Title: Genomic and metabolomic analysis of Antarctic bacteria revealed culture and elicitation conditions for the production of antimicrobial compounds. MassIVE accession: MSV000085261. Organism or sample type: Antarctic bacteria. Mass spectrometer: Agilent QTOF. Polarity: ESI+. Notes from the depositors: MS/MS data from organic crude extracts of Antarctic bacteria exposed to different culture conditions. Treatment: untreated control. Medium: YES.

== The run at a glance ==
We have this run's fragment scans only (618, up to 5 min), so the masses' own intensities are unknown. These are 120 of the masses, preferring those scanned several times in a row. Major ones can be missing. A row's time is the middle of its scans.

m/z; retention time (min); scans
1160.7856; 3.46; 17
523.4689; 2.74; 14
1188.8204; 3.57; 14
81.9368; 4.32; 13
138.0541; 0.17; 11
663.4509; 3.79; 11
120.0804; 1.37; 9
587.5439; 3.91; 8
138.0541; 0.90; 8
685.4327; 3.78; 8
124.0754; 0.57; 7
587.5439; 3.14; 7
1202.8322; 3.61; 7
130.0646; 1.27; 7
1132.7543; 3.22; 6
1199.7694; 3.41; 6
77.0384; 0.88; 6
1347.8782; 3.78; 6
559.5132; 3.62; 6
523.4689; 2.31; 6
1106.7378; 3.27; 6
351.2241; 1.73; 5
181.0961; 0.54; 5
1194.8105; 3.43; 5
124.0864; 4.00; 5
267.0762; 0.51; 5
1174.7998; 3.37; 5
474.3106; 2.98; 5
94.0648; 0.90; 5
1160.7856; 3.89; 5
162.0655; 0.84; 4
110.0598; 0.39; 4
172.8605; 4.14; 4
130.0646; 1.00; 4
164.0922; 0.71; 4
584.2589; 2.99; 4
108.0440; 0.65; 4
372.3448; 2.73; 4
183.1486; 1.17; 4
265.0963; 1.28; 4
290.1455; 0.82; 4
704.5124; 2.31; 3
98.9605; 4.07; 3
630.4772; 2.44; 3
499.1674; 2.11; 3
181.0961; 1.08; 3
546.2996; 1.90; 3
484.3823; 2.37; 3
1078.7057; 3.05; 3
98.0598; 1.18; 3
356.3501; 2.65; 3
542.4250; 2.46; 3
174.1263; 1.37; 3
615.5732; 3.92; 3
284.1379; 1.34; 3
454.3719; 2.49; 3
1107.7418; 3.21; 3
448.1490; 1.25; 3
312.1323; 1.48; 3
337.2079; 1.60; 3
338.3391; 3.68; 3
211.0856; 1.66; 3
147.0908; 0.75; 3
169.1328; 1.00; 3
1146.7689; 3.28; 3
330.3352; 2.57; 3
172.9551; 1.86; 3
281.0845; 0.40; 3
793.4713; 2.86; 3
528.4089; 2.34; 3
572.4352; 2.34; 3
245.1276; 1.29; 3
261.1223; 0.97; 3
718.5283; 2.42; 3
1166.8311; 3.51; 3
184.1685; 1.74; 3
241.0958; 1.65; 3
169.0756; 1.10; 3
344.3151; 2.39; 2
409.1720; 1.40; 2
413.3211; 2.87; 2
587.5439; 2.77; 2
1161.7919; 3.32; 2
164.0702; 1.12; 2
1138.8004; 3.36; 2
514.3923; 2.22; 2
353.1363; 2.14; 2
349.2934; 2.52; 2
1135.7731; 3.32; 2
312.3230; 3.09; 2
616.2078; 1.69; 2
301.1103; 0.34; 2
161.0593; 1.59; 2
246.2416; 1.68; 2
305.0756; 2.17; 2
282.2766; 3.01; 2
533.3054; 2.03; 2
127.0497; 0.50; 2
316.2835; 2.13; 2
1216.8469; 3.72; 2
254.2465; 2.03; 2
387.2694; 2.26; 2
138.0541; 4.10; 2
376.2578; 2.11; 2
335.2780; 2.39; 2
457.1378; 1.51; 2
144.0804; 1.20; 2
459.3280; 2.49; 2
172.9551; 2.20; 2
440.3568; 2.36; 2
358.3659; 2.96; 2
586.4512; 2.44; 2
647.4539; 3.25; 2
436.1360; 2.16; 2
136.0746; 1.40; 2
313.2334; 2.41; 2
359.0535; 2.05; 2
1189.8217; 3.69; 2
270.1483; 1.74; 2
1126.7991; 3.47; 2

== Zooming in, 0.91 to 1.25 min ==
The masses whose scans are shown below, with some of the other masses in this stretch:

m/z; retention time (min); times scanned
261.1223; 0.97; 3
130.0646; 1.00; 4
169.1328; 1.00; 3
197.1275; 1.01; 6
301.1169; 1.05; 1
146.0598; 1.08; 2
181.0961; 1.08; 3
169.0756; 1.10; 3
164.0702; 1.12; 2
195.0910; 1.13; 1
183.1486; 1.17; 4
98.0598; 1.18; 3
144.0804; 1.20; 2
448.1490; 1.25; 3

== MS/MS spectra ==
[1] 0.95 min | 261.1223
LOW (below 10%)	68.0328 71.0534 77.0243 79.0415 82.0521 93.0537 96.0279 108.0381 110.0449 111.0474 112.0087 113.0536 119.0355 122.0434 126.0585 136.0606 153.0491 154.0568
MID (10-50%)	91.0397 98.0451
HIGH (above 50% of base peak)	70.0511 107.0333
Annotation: Ion formula probably C14H17N2O3+. A better scan would help confirm this. Some main peaks are unassigned, so the spectrum may be mixed.

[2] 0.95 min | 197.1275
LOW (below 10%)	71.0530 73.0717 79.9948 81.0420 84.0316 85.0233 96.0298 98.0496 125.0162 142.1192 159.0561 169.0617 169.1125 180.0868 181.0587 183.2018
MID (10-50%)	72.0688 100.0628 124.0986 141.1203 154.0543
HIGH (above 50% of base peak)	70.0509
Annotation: Ion formula C10H17N2O2+; adduct and structure open. A better scan would help confirm this. Estimated probability 0.98.

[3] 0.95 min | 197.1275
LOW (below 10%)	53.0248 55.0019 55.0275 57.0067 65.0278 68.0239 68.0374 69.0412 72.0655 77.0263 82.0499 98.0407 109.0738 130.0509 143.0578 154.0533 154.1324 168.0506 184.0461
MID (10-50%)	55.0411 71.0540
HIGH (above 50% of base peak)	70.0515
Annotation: Ion formula C10H17N2O2+; adduct and structure open. A better scan would help confirm this. Estimated probability 0.98.
Peaks: 55.0275 = C2H3N2+ (C8H14O2 lost)

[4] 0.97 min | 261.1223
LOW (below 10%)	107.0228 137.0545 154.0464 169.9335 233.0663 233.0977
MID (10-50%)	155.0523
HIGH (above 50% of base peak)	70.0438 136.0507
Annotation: Ion formula C14H17N2O3+; adduct and structure open. A better scan would help confirm this.

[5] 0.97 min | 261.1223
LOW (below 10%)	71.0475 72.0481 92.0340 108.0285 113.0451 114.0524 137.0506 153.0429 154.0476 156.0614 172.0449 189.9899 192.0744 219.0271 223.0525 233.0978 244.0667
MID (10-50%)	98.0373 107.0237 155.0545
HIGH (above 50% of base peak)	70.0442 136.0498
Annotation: Ion formula C14H17N2O3+; adduct and structure open. A better scan would help confirm this. Some main peaks are unassigned, so the spectrum may be mixed.

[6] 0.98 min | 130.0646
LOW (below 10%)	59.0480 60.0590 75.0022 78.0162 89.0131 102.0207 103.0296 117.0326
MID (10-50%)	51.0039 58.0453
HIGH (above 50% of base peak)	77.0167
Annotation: Ion formula C9H8N+; adduct and structure open. A better scan would help confirm this. Some main peaks are unassigned, so the spectrum may be mixed.

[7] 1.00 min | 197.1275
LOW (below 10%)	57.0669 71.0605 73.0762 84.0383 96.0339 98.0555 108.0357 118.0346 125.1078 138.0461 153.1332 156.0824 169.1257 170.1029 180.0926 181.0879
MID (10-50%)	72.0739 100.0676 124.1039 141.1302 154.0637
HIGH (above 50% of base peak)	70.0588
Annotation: Ion formula C10H17N2O2+; adduct and structure open. A better scan would help confirm this. Some main peaks are unassigned, so the spectrum may be mixed.

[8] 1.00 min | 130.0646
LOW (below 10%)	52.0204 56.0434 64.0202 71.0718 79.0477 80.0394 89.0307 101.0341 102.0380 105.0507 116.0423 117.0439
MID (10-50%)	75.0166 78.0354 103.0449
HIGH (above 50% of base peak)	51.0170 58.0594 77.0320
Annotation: Ion formula C9H8N+; adduct and structure open. A better scan would help confirm this. Some main peaks are unassigned, so the spectrum may be mixed.

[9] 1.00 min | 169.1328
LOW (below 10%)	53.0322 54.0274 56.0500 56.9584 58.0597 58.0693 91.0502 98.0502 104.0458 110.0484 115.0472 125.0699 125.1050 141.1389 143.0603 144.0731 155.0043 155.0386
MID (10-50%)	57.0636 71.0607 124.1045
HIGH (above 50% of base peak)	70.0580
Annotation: Ion formula probably C9H17N2O+. A better scan would help confirm this. Some main peaks are unassigned, so the spectrum may be mixed.

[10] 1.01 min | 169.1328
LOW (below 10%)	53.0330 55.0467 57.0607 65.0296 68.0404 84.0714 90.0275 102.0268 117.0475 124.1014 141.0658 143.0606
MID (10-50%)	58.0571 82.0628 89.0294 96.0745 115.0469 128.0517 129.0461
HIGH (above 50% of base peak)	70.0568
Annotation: Ion formula probably C9H17N2O+. A better scan would help confirm this. Some main peaks are unassigned, so the spectrum may be mixed.

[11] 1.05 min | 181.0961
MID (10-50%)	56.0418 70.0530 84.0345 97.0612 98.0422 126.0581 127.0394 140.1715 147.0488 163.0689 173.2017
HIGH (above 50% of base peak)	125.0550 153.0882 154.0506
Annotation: Ion formula C9H13N2O2+; adduct and structure open. A better scan would help confirm this.

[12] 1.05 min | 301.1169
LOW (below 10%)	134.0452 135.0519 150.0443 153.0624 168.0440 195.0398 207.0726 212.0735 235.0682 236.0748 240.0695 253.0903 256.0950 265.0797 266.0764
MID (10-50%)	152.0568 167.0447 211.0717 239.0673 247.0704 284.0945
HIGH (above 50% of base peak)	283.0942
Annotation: Ion formula C16H17N2O4+; adduct and structure open. A better scan would help confirm this.

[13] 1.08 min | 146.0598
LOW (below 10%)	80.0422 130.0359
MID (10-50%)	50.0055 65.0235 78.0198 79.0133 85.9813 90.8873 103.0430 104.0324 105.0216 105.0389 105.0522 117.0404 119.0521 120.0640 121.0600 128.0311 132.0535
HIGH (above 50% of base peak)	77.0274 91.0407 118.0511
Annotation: Ion formula probably C9H8NO+. A better scan would help confirm this.

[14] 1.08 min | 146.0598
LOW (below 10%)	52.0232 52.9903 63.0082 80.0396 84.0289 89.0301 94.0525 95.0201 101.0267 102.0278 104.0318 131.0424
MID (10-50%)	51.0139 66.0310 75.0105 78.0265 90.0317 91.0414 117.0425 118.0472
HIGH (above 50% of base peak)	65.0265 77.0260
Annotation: Ion formula probably C9H8NO+. A better scan would help confirm this. Estimated probability 0.85.

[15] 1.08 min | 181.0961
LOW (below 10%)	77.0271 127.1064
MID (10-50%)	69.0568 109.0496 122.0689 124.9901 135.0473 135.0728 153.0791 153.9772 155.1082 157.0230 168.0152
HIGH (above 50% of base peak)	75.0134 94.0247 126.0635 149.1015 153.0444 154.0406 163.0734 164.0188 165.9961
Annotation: Ion formula C9H13N2O2+; adduct and structure open. A better scan would help confirm this.

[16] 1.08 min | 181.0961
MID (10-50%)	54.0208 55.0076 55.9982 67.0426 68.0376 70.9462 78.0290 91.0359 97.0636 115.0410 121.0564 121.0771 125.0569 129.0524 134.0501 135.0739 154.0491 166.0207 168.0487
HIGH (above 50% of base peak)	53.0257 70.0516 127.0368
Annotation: Ion formula probably C9H13N2O2+. Some main peaks are unassigned, so the spectrum may be mixed.

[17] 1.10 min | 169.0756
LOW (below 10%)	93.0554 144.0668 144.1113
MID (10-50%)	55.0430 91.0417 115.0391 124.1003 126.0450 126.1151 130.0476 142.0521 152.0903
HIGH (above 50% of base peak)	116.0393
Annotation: Ion formula C11H9N2+; adduct and structure open. A better scan would help confirm this.

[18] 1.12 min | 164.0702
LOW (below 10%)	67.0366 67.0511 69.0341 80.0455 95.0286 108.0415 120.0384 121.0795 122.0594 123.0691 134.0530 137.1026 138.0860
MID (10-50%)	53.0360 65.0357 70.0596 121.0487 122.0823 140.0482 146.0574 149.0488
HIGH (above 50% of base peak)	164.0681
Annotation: Neutral losses: C2H2O to 122.0594.

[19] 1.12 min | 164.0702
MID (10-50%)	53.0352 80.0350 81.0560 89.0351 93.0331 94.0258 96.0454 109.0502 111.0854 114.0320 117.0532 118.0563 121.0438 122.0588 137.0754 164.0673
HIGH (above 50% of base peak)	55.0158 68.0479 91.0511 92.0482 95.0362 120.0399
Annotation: Ion formula probably C9H10NO2+. Some main peaks are unassigned, so the spectrum may be mixed.

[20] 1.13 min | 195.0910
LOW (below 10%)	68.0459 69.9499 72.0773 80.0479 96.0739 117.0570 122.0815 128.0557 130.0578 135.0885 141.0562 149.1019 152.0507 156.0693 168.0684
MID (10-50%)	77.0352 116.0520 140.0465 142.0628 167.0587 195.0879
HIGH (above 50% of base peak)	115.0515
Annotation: Ion formula probably C13H11N2+. Some main peaks are unassigned, so the spectrum may be mixed.

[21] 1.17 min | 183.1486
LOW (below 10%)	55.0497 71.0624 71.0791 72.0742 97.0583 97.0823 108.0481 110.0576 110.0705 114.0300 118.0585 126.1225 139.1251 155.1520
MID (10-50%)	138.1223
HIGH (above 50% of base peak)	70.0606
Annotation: Ion formula C10H19N2O+; adduct and structure open. A better scan would help confirm this. Some main peaks are unassigned, so the spectrum may be mixed.

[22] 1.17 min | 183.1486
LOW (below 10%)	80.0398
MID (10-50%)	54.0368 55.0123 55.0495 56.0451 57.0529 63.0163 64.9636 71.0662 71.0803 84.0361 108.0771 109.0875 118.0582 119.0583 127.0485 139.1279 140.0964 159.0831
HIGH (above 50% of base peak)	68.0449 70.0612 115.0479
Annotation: Ion formula probably C10H19N2O+. A better scan would help confirm this. Some main peaks are unassigned, so the spectrum may be mixed.

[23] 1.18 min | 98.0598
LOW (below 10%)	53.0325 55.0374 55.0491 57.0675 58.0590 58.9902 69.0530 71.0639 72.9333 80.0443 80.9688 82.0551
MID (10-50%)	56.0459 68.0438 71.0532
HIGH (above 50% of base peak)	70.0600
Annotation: Ion formula C5H8NO+; adduct and structure open. A better scan would help confirm this. Some main peaks are unassigned, so the spectrum may be mixed.

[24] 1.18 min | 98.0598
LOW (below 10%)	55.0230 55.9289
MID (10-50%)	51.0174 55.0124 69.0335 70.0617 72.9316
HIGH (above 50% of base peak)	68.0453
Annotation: Ion formula probably C5H8NO+.

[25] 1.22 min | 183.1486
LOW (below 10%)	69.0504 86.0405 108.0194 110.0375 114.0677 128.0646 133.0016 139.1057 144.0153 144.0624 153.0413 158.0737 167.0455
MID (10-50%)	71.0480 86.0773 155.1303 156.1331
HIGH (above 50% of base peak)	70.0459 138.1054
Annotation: Ion formula probably C10H19N2O+. A better scan would help confirm this.

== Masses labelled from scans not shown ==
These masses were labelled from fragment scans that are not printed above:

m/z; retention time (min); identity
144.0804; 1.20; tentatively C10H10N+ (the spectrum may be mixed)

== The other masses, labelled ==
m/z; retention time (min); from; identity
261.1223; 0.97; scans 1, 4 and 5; tentatively C14H17N2O3+ (the spectrum may be mixed)
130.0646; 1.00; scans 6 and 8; probably C9H8N+ (the spectrum may be mixed)
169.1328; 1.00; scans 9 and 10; tentatively C9H17N2O+ (the spectrum may be mixed)
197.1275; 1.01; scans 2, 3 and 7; probably C10H17N2O2+
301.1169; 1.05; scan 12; probably C16H17N2O4+
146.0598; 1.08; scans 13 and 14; tentatively C9H8NO+
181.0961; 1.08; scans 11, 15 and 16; probably C9H13N2O2+
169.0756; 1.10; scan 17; probably C11H9N2+
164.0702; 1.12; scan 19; tentatively C9H10NO2+ (the spectrum may be mixed)
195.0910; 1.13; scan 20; tentatively C13H11N2+ (the spectrum may be mixed)
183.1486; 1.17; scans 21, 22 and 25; probably C10H19N2O+ (the spectrum may be mixed)
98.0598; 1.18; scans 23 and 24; probably C5H8NO+ (the spectrum may be mixed)
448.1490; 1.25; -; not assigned